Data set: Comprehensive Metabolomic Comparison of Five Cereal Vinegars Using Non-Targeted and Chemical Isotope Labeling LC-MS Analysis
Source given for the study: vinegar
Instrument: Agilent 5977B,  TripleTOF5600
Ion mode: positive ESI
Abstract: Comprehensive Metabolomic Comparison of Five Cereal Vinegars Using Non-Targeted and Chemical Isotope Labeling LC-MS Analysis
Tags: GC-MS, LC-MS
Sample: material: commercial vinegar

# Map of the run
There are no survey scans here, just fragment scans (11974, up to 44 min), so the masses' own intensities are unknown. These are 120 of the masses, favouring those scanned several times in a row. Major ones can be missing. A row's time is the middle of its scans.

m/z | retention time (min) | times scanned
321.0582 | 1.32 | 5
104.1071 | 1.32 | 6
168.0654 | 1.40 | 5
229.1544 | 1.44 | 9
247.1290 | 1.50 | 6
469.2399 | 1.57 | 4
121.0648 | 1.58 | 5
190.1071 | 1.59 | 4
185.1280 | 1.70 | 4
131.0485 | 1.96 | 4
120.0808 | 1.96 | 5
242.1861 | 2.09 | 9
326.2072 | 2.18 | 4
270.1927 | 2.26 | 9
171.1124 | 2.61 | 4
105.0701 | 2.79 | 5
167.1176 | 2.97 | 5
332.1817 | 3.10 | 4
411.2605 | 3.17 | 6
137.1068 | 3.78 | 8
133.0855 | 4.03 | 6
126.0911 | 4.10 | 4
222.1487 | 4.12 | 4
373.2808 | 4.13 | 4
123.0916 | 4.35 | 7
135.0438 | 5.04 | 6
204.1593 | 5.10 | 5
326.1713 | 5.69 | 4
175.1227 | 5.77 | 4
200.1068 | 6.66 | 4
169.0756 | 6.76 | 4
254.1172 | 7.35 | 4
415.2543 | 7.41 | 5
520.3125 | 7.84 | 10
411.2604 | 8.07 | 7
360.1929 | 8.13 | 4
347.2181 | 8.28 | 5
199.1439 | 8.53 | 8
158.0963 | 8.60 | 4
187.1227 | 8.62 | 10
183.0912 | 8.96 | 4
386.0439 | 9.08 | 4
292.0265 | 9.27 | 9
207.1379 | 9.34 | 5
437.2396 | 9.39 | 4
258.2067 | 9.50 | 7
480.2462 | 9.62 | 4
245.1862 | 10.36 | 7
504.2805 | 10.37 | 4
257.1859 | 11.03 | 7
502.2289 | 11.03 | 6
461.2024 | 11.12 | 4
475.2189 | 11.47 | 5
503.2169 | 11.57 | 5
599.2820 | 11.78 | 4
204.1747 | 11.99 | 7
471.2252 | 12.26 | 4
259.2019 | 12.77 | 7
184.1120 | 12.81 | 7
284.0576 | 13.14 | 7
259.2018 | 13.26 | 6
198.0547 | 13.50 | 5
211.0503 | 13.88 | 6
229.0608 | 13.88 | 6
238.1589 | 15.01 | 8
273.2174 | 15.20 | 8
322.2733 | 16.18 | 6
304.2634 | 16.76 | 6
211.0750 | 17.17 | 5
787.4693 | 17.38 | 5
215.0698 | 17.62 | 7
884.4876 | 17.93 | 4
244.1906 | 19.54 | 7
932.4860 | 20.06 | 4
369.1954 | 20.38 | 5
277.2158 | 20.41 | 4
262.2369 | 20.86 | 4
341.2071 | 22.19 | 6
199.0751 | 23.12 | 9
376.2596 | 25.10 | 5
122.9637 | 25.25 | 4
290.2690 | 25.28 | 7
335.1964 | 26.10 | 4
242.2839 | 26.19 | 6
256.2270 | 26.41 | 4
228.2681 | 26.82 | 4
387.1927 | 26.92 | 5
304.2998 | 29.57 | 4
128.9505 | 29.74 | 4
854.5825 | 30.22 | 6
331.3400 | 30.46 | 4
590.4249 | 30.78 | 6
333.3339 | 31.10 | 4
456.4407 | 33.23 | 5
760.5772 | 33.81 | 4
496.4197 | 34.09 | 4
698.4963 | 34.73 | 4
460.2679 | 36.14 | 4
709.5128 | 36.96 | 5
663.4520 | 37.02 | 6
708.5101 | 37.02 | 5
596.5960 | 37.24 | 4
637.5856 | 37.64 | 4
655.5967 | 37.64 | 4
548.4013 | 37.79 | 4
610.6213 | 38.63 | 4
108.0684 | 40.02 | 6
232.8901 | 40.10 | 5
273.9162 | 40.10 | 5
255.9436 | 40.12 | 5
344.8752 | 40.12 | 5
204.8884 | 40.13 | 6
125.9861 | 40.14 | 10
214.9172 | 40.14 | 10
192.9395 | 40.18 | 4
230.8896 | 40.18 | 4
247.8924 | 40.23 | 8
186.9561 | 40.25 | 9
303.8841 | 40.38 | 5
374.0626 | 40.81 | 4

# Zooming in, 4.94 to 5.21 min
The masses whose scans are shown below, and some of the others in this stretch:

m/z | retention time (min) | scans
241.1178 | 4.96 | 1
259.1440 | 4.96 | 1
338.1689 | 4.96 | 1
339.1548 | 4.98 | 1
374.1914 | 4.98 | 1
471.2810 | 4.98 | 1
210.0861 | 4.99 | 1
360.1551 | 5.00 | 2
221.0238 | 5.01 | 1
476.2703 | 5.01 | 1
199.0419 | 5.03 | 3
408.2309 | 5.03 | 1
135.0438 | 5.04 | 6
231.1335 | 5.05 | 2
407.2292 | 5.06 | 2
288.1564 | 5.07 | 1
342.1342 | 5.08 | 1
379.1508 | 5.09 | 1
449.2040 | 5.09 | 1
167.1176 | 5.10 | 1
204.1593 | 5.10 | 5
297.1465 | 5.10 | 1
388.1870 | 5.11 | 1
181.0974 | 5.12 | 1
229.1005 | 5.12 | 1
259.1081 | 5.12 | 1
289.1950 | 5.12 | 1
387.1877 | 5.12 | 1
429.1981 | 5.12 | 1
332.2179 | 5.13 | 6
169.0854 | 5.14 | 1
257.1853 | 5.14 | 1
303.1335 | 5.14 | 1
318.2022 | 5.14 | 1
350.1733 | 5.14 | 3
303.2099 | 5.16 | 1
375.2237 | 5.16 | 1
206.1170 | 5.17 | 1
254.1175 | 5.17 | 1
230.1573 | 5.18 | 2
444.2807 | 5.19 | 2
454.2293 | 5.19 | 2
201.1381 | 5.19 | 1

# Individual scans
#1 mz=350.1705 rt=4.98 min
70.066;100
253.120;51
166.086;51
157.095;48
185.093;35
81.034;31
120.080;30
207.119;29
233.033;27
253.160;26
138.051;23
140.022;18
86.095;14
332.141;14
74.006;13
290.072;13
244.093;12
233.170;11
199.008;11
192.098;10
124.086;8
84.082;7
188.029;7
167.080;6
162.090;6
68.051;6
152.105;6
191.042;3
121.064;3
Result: Fragments with one fitting formula: 120.080 C8H10N+, 84.082 C5H10N+, 81.034 C5H5O+, 70.066 C4H8N+. Possible markers: 120.080 (phenylalanine immonium), 70.066 (proline immonium). Formula: undetermined. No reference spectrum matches.

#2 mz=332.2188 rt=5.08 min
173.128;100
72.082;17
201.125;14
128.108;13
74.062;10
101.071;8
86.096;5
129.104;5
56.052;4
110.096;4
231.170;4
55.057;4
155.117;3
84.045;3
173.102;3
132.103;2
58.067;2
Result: Ion C15H30N3O5+, likely [M+H]+ of C15H29N3O5; structure open.
Peak formulas, by exact mass:
  201.125: C12H15N3+•
  173.128: C8H17N2O2+ loss of C7H13NO3
  128.108: C7H14NO+
  110.096: C7H12N+
  101.071: C4H9N2O+
  86.096: C5H12N+
  72.082: C4H10N+
Chance of each structure for C15H29N3O5 [M+H]+:
  Thr-Val-Leu, CC(C)CC(NC(=O)C(NC(=O)C(N)C(C)O)C(C)C)C(=O)O, p=0.21
  Thr-Val-Ile, CCC(C)C(NC(=O)C(NC(=O)C(N)C(C)O)C(C)C)C(=O)O, p=0.09
  other, p=0.70

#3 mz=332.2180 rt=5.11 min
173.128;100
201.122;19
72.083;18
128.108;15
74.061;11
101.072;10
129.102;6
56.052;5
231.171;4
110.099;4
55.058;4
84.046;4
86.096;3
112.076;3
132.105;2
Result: Ion C15H30N3O5+, likely [M+H]+ of C15H29N3O5; structure open. Class: Carboxylic acids and derivatives.
Peak formulas, by exact mass:
  231.171: C11H23N2O3+ loss of C4H7NO2
  201.122: C9H17N2O3+ loss of C6H13NO2
  173.128: C8H17N2O2+ loss of C7H13NO3
  129.102: C6H13N2O+
  128.108: C7H14NO+
  101.072: C4H9N2O+
  74.061: C3H8NO+
Chance of each structure for C15H29N3O5 [M+H]+:
  Thr-Val-Leu, CC(C)CC(NC(=O)C(NC(=O)C(N)C(C)O)C(C)C)C(=O)O, p=0.21
  Thr-Val-Ile, CCC(C)C(NC(=O)C(NC(=O)C(N)C(C)O)C(C)C)C(=O)O, p=0.09
  other, p=0.70

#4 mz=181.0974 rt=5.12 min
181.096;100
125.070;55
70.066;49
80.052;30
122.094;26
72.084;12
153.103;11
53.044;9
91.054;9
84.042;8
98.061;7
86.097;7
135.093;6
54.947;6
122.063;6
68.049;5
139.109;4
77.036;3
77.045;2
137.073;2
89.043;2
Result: Precursor loses CO to 153.103, CH2O2 to 135.093. Fragments with one fitting formula: 153.103 C8H13N2O+, 98.061 C5H8NO+, 86.097 C5H12N+, 70.066 C4H8N+. Possible markers: 70.066 (proline immonium). Formula: undetermined. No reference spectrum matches.

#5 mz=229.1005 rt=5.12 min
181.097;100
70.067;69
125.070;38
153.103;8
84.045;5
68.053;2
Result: [M+H]+ of C10H16N2O2S; a weak lead is cyclo(methionylpropyl), CSCCC1NC(=O)C2CCCN2C1=O or something close to it.
Peak formulas, by exact mass:
  181.097: C9H13N2O2+ loss of CH4S
  153.103: C8H13N2O+ loss of C2H4OS
  125.070: C6H9N2O+ loss of C4H8OS
  84.045: C4H6NO+ loss of C6H11NOS

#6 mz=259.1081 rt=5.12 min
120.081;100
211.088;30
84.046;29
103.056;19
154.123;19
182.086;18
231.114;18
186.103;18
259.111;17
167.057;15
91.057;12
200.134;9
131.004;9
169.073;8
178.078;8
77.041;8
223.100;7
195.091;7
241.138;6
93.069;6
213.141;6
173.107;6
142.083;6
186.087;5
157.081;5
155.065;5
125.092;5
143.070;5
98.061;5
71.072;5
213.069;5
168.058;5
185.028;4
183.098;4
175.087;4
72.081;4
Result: Best ion formula, uncertain: C14H15N2O3+.
Peak formulas, by exact mass:
  259.111: C14H15N2O3+ (precursor)
  231.114: C13H15N2O2+ loss of CO
  211.088: C13H11N2O+ loss of CH4O2
  195.091: C13H11N2+ loss of CH2O2 + H2O
  175.087: C10H11N2O+ loss of C4H4O2
  173.107: C11H13N2+ loss of C3H2O3
  167.057: C8H9NO3+•
  143.070: C7H11O3+ loss of C7H4N2
  120.081: C8H10N+ loss of C6H5NO3
  93.069: C7H9+ loss of C7H6N2O3
  84.046: C4H6NO+ loss of C10H9NO2
  72.081: C4H10N+ loss of C10H5NO3

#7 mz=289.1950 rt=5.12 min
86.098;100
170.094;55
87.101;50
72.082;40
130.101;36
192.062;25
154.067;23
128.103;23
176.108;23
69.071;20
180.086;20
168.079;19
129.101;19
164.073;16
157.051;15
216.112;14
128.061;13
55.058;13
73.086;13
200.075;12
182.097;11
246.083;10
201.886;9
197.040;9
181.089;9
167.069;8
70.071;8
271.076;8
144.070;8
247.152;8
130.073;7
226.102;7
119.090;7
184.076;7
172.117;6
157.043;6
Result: Best ion formula, uncertain: C13H26N3O4+. The selected precursor is its M+1 isotope peak.

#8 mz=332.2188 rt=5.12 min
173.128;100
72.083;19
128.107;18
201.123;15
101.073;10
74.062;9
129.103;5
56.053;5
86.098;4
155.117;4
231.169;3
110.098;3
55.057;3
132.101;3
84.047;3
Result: Ion C15H30N3O5+, likely [M+H]+ of C15H29N3O5; structure open. A better scan would help confirm this.
Peak formulas, by exact mass:
  201.123: C9H17N2O3+ loss of C6H13NO2
  173.128: C8H17N2O2+ loss of C7H13NO3
  155.117: C8H15N2O+ loss of C7H15NO4
  129.103: C6H13N2O+
  128.107: C7H14NO+
Chance of each structure for C15H29N3O5 [M+H]+:
  Thr-Val-Leu, CC(C)CC(NC(=O)C(NC(=O)C(N)C(C)O)C(C)C)C(=O)O, p=0.18
  Thr-Val-Ile, CCC(C)C(NC(=O)C(NC(=O)C(N)C(C)O)C(C)C)C(=O)O, p=0.13
  other, p=0.69

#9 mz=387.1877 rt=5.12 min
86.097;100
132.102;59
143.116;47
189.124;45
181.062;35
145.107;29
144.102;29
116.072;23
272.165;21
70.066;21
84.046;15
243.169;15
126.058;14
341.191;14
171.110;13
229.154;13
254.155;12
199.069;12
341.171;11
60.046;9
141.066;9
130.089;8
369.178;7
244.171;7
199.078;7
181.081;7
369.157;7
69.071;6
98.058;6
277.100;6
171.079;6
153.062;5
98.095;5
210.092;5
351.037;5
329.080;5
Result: Ion C16H27N4O7+, likely [M+H]+ of C16H26N4O7; structure open.
Peak formulas, by exact mass:
  369.178: C16H25N4O6+ loss of H2O
  272.165: C15H20N4O+•
  243.169: C12H23N2O3+ loss of C4H4N2O4
  229.154: C11H21N2O3+ loss of C5H6N2O4
  210.092: C14H12NO+
  189.124: C8H17N2O3+ loss of C8H10N2O4
  181.062: C8H9N2O3+
  144.102: C7H14NO2+
  141.066: C6H9N2O2+
  132.102: C6H14NO2+
  98.095: C6H12N+
  86.097: C5H12N+
  84.046: C4H6NO+
  70.066: C4H8N+
  69.071: C5H9+

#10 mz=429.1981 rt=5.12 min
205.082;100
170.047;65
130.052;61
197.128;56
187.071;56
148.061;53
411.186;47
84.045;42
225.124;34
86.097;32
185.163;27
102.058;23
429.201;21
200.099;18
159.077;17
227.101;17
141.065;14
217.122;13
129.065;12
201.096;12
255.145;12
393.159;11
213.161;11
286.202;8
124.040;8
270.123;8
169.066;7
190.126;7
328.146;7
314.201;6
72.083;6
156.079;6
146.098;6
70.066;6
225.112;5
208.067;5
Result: Ion C18H29N4O8+, likely [M+H]+ of C18H28N4O8; structure open. Class: Polypeptides.
Peak formulas, by exact mass:
  429.201: C18H29N4O8+ (precursor)
  411.186: C18H27N4O7+ loss of H2O
  286.202: C15H28NO4+ loss of C3HN3O4
  270.123: C15H16N3O2+
  225.124: C11H17N2O3+
  225.112: C12H17O4+
  217.122: C14H17O2+
  213.161: C11H21N2O2+
  205.082: C7H13N2O5+
  197.128: C10H17N2O2+
  187.071: C7H11N2O4+
  170.047: C10H6N2O+•
  169.066: C12H9O+
  159.077: C6H11N2O3+
  148.061: C5H10NO4+
  146.098: C10H12N+
  130.052: C8H6N2+•
  129.065: C5H9N2O2+
  124.040: C6H6NO2+
  86.097: C5H12N+
  84.045: C4H6NO+

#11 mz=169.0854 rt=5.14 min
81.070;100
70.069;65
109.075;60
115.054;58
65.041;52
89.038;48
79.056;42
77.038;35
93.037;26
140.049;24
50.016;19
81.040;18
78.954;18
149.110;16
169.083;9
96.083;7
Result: Ion formula C9H13O3+; adduct and structure open.

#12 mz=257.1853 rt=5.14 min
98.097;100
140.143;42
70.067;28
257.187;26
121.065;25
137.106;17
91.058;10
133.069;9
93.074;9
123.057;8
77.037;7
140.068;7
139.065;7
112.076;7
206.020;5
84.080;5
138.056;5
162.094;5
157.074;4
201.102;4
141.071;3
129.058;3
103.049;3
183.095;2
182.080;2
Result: Best ion formula, uncertain: C13H25N2O3+.
Peak formulas, by exact mass:
  257.187: C13H25N2O3+ (precursor)
  140.143: C9H18N+ loss of C4H7NO3
  138.056: C7H8NO2+
  137.106: C8H13N2+ loss of C5H12O3
  121.065: C8H9O+
  112.076: C6H10NO+ loss of C7H15NO2
  98.097: C6H12N+ loss of C7H13NO3

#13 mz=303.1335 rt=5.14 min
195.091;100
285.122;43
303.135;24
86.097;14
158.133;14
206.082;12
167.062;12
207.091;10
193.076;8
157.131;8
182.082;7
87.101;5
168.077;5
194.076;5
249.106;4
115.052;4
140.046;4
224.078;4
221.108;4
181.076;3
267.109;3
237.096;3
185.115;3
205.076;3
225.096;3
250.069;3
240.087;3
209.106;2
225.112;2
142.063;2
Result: [M+H]+ of C16H18N2O4; best candidate, uncertain: Aspergillspin B, OCC(O)C(O)CC(O)c1nccc2c1[nH]c1ccccc12.
Peak formulas, by exact mass:
  303.135: C16H19N2O4+ (precursor)
  285.122: C16H17N2O3+ loss of H2O
  207.091: C14H11N2+
  206.082: C11H12NO3+ loss of C5H7NO
  195.091: C13H11N2+ loss of C3H8O4
  193.076: C13H9N2+
  182.082: C9H12NO3+ loss of C7H7NO
  167.062: C11H7N2+ loss of C5H12O4
  86.097: C5H12N+
Chance of each structure for C16H18N2O4 [M+H]+:
  Aspergillspin B, OCC(O)C(O)CC(O)c1nccc2c1[nH]c1ccccc12, p=0.64
  other, p=0.36

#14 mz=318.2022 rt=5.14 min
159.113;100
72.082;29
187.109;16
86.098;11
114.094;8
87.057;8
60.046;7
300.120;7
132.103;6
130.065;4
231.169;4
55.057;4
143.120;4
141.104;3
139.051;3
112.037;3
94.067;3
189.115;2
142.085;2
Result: Fragments with one fitting formula: 132.103 C6H14NO2+, 86.098 C5H12N+. Tentative formulas, best first: C14H28N3O5+ 0.10. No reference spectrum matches.

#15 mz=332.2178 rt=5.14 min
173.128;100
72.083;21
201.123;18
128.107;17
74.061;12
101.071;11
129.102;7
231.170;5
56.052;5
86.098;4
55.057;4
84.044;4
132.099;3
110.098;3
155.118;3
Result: Ion C15H30N3O5+, likely [M+H]+ of C15H29N3O5; structure open. Class: Carboxylic acids and derivatives.
Peak formulas, by exact mass:
  231.170: C11H23N2O3+ loss of C4H7NO2
  201.123: C9H17N2O3+ loss of C6H13NO2
  173.128: C8H17N2O2+ loss of C7H13NO3
  129.102: C6H13N2O+
  128.107: C7H14NO+
  101.071: C4H9N2O+
  74.061: C3H8NO+
Chance of each structure for C15H29N3O5 [M+H]+:
  Thr-Val-Leu, CC(C)CC(NC(=O)C(NC(=O)C(N)C(C)O)C(C)C)C(=O)O, p=0.21
  Thr-Val-Ile, CCC(C)C(NC(=O)C(NC(=O)C(N)C(C)O)C(C)C)C(=O)O, p=0.09
  other, p=0.70

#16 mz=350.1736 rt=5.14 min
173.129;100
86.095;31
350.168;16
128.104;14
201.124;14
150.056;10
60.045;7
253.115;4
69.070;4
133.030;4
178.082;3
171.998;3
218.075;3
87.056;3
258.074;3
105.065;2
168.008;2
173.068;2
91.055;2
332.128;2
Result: Ion C14H28N3O5S+, likely [M+H]+ of C14H27N3O5S; structure open. Class: Carboxylic acids and derivatives.
Peak formulas, by exact mass:
  201.124: C9H17N2O3+ loss of C5H11NO2S
  173.129: C8H17N2O2+ loss of C6H11NO3S
  150.056: C8H8NO2+
  86.095: C5H12N+
  60.045: C2H6NO+
Chance of each structure for C14H27N3O5S [M+H]+:
  Ser-Ile-Met, CCC(C)C(NC(=O)C(N)CO)C(=O)NC(CCSC)C(=O)O, p=0.11
  Ser-Leu-Met, CSCCC(NC(=O)C(CC(C)C)NC(=O)C(N)CO)C(=O)O, p=0.06
  other, p=0.83

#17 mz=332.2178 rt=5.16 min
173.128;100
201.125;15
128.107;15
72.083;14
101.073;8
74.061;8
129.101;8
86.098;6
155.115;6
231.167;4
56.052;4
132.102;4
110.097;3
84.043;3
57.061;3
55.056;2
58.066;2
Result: Ion C15H30N3O5+, likely [M+H]+ of C15H29N3O5; structure open.
Peak formulas, by exact mass:
  201.125: C9H17N2O3+ loss of C6H13NO2
  173.128: C8H17N2O2+ loss of C7H13NO3
  128.107: C7H14NO+
  74.061: C3H8NO+
Chance of each structure for C15H29N3O5 [M+H]+:
  Thr-Val-Leu, CC(C)CC(NC(=O)C(NC(=O)C(N)C(C)O)C(C)C)C(=O)O, p=0.20
  Thr-Val-Ile, CCC(C)C(NC(=O)C(NC(=O)C(N)C(C)O)C(C)C)C(=O)O, p=0.14
  other, p=0.66

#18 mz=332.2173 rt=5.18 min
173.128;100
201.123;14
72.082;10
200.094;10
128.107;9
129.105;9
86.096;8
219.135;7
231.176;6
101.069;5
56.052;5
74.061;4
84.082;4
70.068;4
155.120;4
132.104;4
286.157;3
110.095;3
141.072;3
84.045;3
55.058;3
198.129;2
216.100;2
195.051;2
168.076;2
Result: Ion C15H30N3O5+, likely [M+H]+ of C15H29N3O5; structure open.
Peak formulas, by exact mass:
  219.135: C9H19N2O4+ loss of C6H11NO
  201.123: C9H17N2O3+ loss of C6H13NO2
  200.094: C12H12N2O+•
  173.128: C8H17N2O2+ loss of C7H13NO3
  128.107: C7H14NO+
  86.096: C5H12N+
  72.082: C4H10N+
Chance of each structure for C15H29N3O5 [M+H]+:
  Thr-Val-Leu, CC(C)CC(NC(=O)C(NC(=O)C(N)C(C)O)C(C)C)C(=O)O, p=0.20
  Thr-Val-Ile, CCC(C)C(NC(=O)C(NC(=O)C(N)C(C)O)C(C)C)C(=O)O, p=0.14
  other, p=0.66

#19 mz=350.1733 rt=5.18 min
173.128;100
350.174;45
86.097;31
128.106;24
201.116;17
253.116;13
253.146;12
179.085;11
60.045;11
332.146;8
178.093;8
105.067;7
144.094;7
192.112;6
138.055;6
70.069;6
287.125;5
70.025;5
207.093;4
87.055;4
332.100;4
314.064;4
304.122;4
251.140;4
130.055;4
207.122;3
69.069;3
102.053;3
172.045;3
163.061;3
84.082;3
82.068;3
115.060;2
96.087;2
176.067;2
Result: Best ion formula, uncertain: C14H28N3O5S+.
Peak formulas, by exact mass:
  350.174: C14H28N3O5S+ (precursor)
  304.122: C13H22NO5S+ loss of CH6N2
  201.116: C13H15NO+•
  192.112: C10H14N3O+
  173.128: C8H17N2O2+ loss of C6H11NO3S
  138.055: C7H8NO2+
  128.106: C7H14NO+
  105.067: C3H9N2O2+
  87.055: C3H7N2O+
  86.097: C5H12N+
  60.045: C2H6NO+
Chance of each structure for C14H27N3O5S [M+H]+:
  Ser-Ile-Met, CCC(C)C(NC(=O)C(N)CO)C(=O)NC(CCSC)C(=O)O, p=0.20
  Leu-Ser-Met, CSCCC(NC(=O)C(CO)NC(=O)C(N)CC(C)C)C(=O)O, p=0.09
  Ser-Leu-Met, CSCCC(NC(=O)C(CC(C)C)NC(=O)C(N)CO)C(=O)O, p=0.05
  CCOC(=O)C(CS)NC(=O)C(NC(=O)C(N)CO)C(C)CC (in silico), p=0.03
  other, p=0.63

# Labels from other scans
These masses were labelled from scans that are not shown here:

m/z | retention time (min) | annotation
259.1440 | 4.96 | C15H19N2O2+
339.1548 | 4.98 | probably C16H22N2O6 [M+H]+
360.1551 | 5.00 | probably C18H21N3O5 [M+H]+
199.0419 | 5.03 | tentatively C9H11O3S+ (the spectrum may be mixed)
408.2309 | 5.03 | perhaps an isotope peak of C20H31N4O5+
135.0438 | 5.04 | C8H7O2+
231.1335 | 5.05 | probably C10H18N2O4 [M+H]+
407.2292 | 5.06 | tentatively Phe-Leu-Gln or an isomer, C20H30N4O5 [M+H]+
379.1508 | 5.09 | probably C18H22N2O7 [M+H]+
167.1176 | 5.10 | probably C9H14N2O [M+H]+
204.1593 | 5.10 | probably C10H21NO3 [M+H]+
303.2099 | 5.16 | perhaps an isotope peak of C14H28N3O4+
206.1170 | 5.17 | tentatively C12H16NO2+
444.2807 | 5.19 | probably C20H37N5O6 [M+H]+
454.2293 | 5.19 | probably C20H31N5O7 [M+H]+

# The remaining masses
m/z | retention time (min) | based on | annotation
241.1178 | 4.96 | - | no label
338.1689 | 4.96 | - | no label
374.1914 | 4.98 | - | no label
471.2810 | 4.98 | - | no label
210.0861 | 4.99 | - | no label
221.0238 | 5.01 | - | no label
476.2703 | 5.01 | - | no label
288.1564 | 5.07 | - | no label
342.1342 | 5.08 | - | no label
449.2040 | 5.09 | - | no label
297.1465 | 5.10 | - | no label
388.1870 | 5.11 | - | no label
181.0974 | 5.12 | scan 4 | no label
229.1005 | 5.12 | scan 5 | tentatively cyclo(methionylpropyl) or an isomer, C10H16N2O2S [M+H]+
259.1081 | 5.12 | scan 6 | tentatively C14H15N2O3+
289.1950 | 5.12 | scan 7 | perhaps an isotope peak of C13H26N3O4+
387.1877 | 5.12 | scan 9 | probably C16H26N4O7 [M+H]+
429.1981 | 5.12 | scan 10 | probably C18H28N4O8 [M+H]+
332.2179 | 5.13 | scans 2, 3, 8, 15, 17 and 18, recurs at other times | probably C15H29N3O5 [M+H]+ (perhaps background, or a peak's tail)
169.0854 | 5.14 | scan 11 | probably C9H13O3+
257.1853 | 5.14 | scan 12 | tentatively C13H25N2O3+
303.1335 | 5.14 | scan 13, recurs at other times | tentatively Aspergillspin B, C16H18N2O4 [M+H]+ (perhaps background, or a peak's tail)
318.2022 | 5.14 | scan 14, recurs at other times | no label (perhaps background, or a peak's tail)
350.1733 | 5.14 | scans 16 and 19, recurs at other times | probably C14H27N3O5S [M+H]+ (perhaps background, or a peak's tail)
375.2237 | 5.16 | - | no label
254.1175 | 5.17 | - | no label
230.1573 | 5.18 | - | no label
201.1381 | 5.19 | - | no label